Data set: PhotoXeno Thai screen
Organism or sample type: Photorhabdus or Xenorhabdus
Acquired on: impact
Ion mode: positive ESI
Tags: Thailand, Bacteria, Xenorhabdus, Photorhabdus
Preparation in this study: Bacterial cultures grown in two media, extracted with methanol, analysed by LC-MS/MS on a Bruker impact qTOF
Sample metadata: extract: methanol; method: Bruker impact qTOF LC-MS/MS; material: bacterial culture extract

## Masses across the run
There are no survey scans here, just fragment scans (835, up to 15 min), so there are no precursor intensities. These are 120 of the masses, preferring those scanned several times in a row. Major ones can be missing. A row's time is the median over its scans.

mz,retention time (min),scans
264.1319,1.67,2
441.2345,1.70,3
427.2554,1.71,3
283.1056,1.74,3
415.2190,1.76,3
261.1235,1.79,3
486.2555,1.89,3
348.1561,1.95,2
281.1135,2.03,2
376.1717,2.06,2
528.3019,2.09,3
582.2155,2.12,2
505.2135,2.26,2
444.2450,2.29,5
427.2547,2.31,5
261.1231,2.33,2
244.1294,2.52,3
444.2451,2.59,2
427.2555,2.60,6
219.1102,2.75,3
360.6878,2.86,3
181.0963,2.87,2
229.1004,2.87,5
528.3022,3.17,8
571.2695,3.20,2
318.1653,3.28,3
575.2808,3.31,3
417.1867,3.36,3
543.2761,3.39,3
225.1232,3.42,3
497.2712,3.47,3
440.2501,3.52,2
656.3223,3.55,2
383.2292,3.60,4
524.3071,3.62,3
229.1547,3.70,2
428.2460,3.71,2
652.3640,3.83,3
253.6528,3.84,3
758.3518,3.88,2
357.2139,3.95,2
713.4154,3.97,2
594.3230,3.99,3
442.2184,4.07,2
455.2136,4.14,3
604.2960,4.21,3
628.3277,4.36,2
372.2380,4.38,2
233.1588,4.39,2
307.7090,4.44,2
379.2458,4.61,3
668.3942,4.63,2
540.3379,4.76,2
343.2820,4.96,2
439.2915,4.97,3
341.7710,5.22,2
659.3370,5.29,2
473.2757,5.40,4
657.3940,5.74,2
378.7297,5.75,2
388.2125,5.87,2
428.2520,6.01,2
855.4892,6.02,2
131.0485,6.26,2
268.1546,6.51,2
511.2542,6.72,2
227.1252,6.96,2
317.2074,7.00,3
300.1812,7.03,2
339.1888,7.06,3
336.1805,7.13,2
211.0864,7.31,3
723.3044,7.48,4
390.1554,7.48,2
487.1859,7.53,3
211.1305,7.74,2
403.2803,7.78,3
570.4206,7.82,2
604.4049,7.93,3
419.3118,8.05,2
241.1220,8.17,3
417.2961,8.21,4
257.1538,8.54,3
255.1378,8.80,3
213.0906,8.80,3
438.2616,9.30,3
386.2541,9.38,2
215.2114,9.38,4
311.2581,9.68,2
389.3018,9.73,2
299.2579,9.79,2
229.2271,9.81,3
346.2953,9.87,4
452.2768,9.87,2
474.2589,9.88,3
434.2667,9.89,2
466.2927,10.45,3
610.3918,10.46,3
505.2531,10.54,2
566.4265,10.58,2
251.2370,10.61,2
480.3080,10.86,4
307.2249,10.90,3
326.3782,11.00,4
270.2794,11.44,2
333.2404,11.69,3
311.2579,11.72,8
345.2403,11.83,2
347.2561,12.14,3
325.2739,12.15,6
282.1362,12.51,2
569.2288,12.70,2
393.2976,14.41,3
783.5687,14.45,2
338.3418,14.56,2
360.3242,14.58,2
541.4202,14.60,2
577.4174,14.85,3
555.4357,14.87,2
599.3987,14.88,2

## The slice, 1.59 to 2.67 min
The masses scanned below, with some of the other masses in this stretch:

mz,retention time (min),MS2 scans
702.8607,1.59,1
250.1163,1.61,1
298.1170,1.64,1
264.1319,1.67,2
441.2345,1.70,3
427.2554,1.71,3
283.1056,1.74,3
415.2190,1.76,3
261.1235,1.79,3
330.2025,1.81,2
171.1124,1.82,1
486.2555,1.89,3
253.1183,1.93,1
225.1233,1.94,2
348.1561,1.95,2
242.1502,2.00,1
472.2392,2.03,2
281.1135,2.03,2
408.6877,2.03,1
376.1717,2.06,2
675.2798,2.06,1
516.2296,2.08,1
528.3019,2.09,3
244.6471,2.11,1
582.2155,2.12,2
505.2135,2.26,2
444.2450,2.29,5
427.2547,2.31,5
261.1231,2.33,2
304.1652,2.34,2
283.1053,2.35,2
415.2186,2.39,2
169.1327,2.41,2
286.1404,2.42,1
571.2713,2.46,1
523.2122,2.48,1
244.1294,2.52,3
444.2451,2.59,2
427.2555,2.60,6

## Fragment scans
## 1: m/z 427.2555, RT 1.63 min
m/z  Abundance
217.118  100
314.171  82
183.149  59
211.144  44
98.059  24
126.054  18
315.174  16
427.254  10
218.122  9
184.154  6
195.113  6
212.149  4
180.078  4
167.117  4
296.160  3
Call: Likely formula C20H34N4O6 ([M+H]+, ion C20H35N4O6+). This scan alone may not settle the call.
Peak formulas, by exact mass:
- 427.254 C20H35N4O6+ precursor
- 217.118 C9H17N2O4+
- 211.144 C11H19N2O2+
- 195.113 C10H15N2O2+
- 183.149 C10H19N2O+
- 180.078 C13H10N+
- 126.054 C6H8NO2+
- 98.059 C5H8NO+
Candidates for C20H34N4O6 [M+H]+, with the chance of each:
- CC(C)CC(N)C(=O)N1CCCC1C(=O)N1CCCC1C(=O)NC(C(=O)O)C(C)O (in silico), p=0.10
- CCC(C)C(N)C(=O)N1CCCC1C(=O)N1CCCC1C(=O)NC(C(=O)O)C(C)O (in silico), p=0.06
- something else, p=0.84

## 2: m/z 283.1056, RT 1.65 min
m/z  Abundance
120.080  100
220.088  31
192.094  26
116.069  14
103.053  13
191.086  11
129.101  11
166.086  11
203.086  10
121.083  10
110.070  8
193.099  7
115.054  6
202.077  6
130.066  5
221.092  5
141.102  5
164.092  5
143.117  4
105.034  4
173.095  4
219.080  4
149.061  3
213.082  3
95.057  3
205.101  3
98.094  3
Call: Tentatively cyclo(tyrosyl-prolyl), O=C1NC(Cc2ccc(O)cc2)C(=O)N2CCCC12 or a related isomer (C14H16N2O3, [M+Na]+). This ion alone may not settle the call.
Peak formulas, by exact mass:
- 166.086 C9H12NO2+
- 141.102 C7H13N2O+
- 130.066 C9H8N+
- 129.101 C6H13N2O+
- 116.069 C5H10NO2+
- 115.054 C9H7+
- 103.053 C8H7+

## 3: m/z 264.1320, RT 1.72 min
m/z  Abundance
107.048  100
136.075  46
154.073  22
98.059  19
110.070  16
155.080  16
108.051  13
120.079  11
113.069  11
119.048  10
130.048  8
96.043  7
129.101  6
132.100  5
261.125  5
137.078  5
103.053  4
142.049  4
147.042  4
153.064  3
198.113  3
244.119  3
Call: Tentative formulas, best first: C13H18N3O3+ 0.62. If right, neutral C13H17N3O3, [M+H]+. Under C13H18N3O3+: assigned ions: 155.080 C7H11N2O2+, 136.075 C8H10NO+, 132.100 C6H14NO2+, 130.048 C5H8NO3+, 129.101 C6H13N2O+, 119.048 C8H7O+, 113.069 C5H9N2O+, 110.070 C5H8N3+, 107.048 C7H7O+, 103.053 C8H7+, 98.059 C5H8NO+, 96.043 C5H6NO+.

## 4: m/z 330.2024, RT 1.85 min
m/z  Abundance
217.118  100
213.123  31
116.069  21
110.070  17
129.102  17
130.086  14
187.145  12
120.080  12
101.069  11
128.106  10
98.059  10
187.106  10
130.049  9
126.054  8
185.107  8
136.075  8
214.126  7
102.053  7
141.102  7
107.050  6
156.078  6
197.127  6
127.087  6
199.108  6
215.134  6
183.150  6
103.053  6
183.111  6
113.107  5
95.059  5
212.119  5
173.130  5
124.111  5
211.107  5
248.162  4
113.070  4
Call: Likely formula C15H27N3O5 ([M+H]+, ion C15H28N3O5+).
Peak formulas, by exact mass:
- 217.118 C9H17N2O4+
- 213.123 C10H17N2O3+
- 212.119 C13H14N3+
- 211.107 C10H15N2O3+
- 197.127 C10H17N2O2+
- 187.106 C8H15N2O3+
- 185.107 C12H13N2+
- 183.111 C9H15N2O2+
- 173.130 C13H17+
- 156.078 C11H10N+
- 141.102 C7H13N2O+
- 136.075 C8H10NO+
- 130.086 C6H12NO2+
- 130.049 C5H8NO3+
- 129.102 C6H13N2O+
- 128.106 C7H14NO+
- 127.087 C6H11N2O+
- 126.054 C6H8NO2+
- 124.111 C8H14N+
- 116.069 C5H10NO2+
- 113.107 C6H13N2+
- 113.070 C5H9N2O+
- 110.070 C5H8N3+
- 107.050 C7H7O+
- 103.053 C8H7+
- 102.053 C4H8NO2+
- 101.069 C4H9N2O+
- 98.059 C5H8NO+
- 95.059 C5H7N2+

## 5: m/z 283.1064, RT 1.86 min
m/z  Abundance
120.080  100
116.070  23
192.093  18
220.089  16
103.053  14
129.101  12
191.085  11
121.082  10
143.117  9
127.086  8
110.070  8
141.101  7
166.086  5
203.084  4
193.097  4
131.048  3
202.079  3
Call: [M+Na]+ of C14H16N2O3; probably cyclo(tyrosyl-prolyl), O=C1NC(Cc2ccc(O)cc2)C(=O)N2CCCC12 or a near isomer. Likely class: Carboxylic acids and derivatives. This ion alone may not settle the call.
Peak formulas, by exact mass:
- 166.086 C9H12NO2+
- 129.101 C6H13N2O+
- 127.086 C6H11N2O+
- 116.070 C5H10NO2+
- 103.053 C8H7+

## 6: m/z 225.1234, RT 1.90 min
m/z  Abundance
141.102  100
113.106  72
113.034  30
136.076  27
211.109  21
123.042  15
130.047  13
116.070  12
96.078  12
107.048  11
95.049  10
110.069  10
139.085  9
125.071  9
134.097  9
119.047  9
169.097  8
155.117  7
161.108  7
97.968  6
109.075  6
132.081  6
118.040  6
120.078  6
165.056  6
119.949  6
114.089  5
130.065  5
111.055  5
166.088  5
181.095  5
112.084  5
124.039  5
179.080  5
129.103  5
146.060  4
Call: Ion formula probably C11H17N2O3+.
Peak formulas, by exact mass:
- 181.095 C9H13N2O2+ loss of C2H4O
- 179.080 C9H11N2O2+ loss of C2H6O
- 169.097 C8H13N2O2+ loss of C3H4O
- 161.108 C10H13N2+ loss of CH2O2 + H2O
- 155.117 C8H15N2O+ loss of C3H2O2
- 146.060 C9H8NO+
- 141.102 C7H13N2O+ loss of C4H4O2
- 139.085 C7H11N2O+ loss of C4H6O2
- 136.076 C8H10NO+ loss of C3H7NO2
- 134.097 C9H12N+ loss of C2H5NO3
- 132.081 C9H10N+ loss of C2H7NO3
- 130.065 C9H8N+
- 130.047 C5H8NO3+ loss of C6H9N
- 129.103 C6H13N2O+ loss of C5H4O2
- 125.071 C6H9N2O+
- 124.039 C6H6NO2+
- 123.042 C7H7O2+
- 119.047 C8H7O+
- 116.070 C5H10NO2+
- 114.089 C6H12NO+
- 113.106 C6H13N2+
- 113.034 C4H5N2O2+
- 111.055 C5H7N2O+
- 109.075 C6H9N2+
- 107.048 C7H7O+
- 96.078 C6H10N+
- 95.049 C6H7O+

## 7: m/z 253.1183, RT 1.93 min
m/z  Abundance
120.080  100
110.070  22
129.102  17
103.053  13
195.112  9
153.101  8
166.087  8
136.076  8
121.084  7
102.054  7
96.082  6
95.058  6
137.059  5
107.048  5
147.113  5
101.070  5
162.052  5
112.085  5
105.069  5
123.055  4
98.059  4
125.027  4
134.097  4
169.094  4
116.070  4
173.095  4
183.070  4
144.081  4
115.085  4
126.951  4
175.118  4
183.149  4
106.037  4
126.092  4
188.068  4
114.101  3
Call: Tentatively Ser-phe, NC(CO)C(=O)NC(Cc1ccccc1)C(=O)O or a related isomer (C12H16N2O4, [M+H]+). Likely class: Carboxylic acids and derivatives. This scan alone may not settle the call.
Peak formulas, by exact mass:
- 195.112 C10H15N2O2+ loss of C2H2O2
- 166.087 C9H12NO2+ loss of C3H5NO2
- 153.101 C8H13N2O+
- 137.059 C8H9O2+
- 136.076 C8H10NO+
- 134.097 C9H12N+
- 129.102 C6H13N2O+
- 123.055 C6H7N2O+
- 116.070 C5H10NO2+
- 107.048 C7H7O+
- 105.069 C8H9+
- 103.053 C8H7+
- 102.054 C4H8NO2+
- 101.070 C4H9N2O+
- 98.059 C5H8NO+
- 96.082 C6H10N+
- 95.058 C5H7N2+

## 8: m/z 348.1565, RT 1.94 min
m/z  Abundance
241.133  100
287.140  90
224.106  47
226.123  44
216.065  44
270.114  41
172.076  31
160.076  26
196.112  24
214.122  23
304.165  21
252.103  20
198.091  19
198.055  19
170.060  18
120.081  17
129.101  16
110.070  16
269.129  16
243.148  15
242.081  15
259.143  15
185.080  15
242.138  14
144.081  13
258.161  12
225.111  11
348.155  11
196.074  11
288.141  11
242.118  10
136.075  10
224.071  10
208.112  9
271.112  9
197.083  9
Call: Reads as calcium adduct ion (CaC11H29N2O6Na+).

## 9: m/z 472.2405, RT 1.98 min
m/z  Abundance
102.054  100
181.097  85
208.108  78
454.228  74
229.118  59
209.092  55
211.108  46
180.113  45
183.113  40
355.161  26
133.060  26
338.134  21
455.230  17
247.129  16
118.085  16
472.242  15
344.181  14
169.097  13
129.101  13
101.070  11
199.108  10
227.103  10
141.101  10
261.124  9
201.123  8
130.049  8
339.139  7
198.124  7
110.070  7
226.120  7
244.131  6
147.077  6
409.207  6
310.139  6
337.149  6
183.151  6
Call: Ion formula probably C20H34N5O8+. This scan alone may not settle the call.
Peak formulas, by exact mass:
- 472.242 C20H34N5O8+ precursor
- 454.228 C20H32N5O7+ loss of H2O
- 409.207 C19H29N4O6+ loss of CH5NO2
- 355.161 C15H23N4O6+
- 344.181 C15H26N3O6+
- 338.134 C15H20N3O6+
- 337.149 C15H21N4O5+
- 244.131 C15H18NO2+
- 229.118 C10H17N2O4+
- 211.108 C10H15N2O3+
- 201.123 C9H17N2O3+
- 198.124 C9H16N3O2+
- 183.113 C9H15N2O2+
- 181.097 C9H13N2O2+
- 180.113 C9H14N3O+
- 169.097 C8H13N2O2+
- 147.077 C5H11N2O3+
- 141.101 C7H13N2O+
- 133.060 C4H9N2O3+
- 130.049 C5H8NO3+
- 129.101 C6H13N2O+
- 118.085 C5H12NO2+
- 110.070 C5H8N3+
- 102.054 C4H8NO2+
- 101.070 C4H9N2O+

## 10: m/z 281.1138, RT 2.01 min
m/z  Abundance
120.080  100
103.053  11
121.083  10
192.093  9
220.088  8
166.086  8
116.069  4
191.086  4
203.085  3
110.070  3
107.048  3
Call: [M+H]+ of C13H16N2O5; best candidate, uncertain: beta-aspartyl-phenylalanine, NC(CC(=O)NC(Cc1ccccc1)C(=O)O)C(=O)O.
Peak formulas, by exact mass:
- 166.086 C9H12NO2+
- 103.053 C8H7+
Candidates for C13H16N2O5 [M+H]+, with the chance of each:
- beta-aspartyl-phenylalanine, NC(CC(=O)NC(Cc1ccccc1)C(=O)O)C(=O)O, p=0.52
- Asp-Phe, NC(CC(=O)O)C(=O)NC(Cc1ccccc1)C(=O)O, p=0.06
- something else, p=0.42

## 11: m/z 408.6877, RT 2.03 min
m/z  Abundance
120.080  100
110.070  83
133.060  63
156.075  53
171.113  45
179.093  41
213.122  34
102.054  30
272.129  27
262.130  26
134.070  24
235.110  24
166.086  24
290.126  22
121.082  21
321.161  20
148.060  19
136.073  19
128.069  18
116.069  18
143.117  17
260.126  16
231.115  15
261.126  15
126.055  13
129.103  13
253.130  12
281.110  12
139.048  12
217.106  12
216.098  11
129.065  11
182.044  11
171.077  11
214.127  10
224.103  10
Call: By mass alone: 116.069 C5H10NO2+, 102.054 C4H8NO2+.

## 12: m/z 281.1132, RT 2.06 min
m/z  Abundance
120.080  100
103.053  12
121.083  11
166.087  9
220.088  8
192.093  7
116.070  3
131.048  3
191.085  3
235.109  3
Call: Likely formula C13H16N2O5 ([M+H]+, ion C13H17N2O5+).
Peak formulas, by exact mass:
- 166.087 C9H12NO2+
- 103.053 C8H7+

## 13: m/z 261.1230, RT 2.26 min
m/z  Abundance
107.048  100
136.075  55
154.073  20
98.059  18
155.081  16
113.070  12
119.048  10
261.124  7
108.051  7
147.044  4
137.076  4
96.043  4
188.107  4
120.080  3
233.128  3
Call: Putatively cyclo(tyrosyl-prolyl) (C14H16N2O3, [M+H]+): O=C1NC(Cc2ccc(O)cc2)C(=O)N2CCCC12. Belongs to Organic acids and derivatives > Carboxylic acids and derivatives.
Peak formulas, by exact mass:
- 261.124 C14H17N2O3+ precursor
- 233.128 C13H17N2O2+ loss of CO
- 188.107 C12H14NO+ loss of C2H3NO2
- 155.081 C7H11N2O2+ (*C1NC(=O)C2CCCN2C1=O)
- 147.044 C9H7O2+
- 136.075 C8H10NO+ tyrosine immonium
- 119.048 C8H7O+
- 113.070 C5H9N2O+
- 107.048 C7H7O+ hydroxybenzyl
- 98.059 C5H8NO+

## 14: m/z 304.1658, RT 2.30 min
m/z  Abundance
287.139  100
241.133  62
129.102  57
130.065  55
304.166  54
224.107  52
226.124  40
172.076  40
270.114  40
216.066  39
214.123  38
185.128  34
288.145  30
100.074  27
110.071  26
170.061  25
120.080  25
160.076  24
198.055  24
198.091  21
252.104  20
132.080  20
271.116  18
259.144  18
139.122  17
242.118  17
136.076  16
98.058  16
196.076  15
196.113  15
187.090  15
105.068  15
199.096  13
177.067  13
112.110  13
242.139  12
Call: Reads as calcium adduct ion (CaC15H29O2Na+).

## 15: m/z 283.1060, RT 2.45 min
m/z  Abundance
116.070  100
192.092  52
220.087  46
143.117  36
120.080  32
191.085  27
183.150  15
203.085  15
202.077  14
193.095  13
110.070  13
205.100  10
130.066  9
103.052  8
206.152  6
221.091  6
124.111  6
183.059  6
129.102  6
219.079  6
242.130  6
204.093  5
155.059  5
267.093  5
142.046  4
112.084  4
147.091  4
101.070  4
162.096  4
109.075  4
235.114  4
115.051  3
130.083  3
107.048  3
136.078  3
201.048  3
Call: Comes out with scan 13, and together they fit one molecule, C14H16N2O3, as [M+H]+ there and [M+Na]+ here. So this ion is probably C14H16N2NaO3+.

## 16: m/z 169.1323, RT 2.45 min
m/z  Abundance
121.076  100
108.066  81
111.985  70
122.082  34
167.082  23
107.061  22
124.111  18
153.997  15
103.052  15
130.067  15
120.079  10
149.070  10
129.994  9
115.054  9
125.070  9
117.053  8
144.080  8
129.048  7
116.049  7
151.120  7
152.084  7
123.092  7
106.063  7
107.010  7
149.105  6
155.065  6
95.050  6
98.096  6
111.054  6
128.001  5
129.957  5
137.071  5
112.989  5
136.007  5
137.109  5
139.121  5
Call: Likely formula C9H16N2O ([M+H]+, ion C9H17N2O+).
Peak formulas, by exact mass:
- 139.121 C8H15N2+ loss of CH2O
- 125.070 C6H9N2O+ loss of C3H8
- 124.111 C8H14N+ loss of CH3NO
- 123.092 C7H11N2+ loss of C2H6O
- 121.076 C7H9N2+
- 111.054 C5H7N2O+ loss of C4H10
- 107.061 C6H7N2+
- 106.063 C7H8N+
- 98.096 C6H12N+ loss of C3H5NO
- 95.050 C6H7O+ loss of C3H10N2

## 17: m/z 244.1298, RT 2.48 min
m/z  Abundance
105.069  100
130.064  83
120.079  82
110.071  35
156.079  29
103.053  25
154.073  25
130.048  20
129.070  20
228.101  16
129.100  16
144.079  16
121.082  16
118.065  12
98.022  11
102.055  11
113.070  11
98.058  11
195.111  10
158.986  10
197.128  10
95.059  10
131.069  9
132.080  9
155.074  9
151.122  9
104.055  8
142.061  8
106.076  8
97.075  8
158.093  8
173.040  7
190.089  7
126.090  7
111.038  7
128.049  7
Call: Tentative formulas, best first: C15H18NO2+ 0.37. By mass alone: 102.055 C4H8NO2+.

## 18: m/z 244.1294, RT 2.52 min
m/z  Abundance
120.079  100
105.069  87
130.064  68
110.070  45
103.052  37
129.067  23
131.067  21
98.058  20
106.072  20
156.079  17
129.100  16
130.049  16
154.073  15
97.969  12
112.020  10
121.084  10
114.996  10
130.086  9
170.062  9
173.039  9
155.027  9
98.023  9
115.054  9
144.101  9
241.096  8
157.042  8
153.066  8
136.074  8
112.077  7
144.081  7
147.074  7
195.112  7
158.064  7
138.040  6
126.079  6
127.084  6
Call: By mass alone: 147.074 C5H11N2O3+.

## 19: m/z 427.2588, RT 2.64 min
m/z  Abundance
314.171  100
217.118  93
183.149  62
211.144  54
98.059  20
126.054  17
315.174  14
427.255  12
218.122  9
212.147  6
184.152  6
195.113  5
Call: Tentative formulas, best first: C22H39N2O4S+ 0.18.

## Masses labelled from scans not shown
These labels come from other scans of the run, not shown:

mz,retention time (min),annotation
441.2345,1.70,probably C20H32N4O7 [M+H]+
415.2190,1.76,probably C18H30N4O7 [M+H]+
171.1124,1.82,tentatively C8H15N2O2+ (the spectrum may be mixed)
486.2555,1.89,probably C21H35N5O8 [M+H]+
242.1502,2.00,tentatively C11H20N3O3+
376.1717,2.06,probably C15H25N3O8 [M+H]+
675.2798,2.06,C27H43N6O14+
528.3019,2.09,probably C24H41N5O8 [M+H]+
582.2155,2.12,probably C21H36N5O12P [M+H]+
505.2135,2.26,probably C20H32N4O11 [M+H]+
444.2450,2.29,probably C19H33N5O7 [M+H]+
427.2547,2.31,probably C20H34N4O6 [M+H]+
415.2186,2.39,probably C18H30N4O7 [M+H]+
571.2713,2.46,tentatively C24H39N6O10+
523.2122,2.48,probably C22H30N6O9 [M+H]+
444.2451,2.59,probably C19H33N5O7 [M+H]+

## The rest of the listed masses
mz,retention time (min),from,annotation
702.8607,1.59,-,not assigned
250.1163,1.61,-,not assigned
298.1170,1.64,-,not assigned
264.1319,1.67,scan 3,not assigned
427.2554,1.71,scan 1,probably C20H34N4O6 [M+H]+
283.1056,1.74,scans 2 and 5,"likely cyclo(tyrosyl-prolyl) or an isomer, C14H16N2O3 [M+Na]+"
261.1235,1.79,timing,probably [M+H]+ of the molecule that gives 283.1056 (likely cyclo(tyrosyl-prolyl) or an isomer)
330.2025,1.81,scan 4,probably C15H27N3O5 [M+H]+
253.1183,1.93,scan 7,"tentatively Ser-phe or an isomer, C12H16N2O4 [M+H]+"
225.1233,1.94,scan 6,tentatively C11H17N2O3+
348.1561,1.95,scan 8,probably a calcium adduct ion
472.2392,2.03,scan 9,tentatively C20H34N5O8+
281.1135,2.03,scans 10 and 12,"tentatively beta-aspartyl-phenylalanine, C13H16N2O5 [M+H]+"
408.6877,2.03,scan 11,not assigned
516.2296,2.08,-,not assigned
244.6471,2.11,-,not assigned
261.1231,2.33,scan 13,"putatively cyclo(tyrosyl-prolyl), C14H16N2O3 [M+H]+"
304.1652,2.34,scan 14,probably a calcium adduct ion
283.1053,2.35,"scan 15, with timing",probably [M+Na]+ of the molecule that gives 261.1231 (putatively cyclo(tyrosyl-prolyl))
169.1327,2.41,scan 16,probably C9H16N2O [M+H]+
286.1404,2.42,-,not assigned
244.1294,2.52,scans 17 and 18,not assigned
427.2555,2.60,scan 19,not assigned

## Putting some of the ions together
- At 1.74 min, 2 masses probably come from one molecule, likely cyclo(tyrosyl-prolyl) or an isomer (C14H16N2O3): 283.1056 [M+Na]+ and 261.1235 [M+H]+.
- At 2.33 min, 2 masses probably come from one molecule, putatively cyclo(tyrosyl-prolyl) (C14H16N2O3): 261.1231 [M+H]+ and 283.1053 [M+Na]+.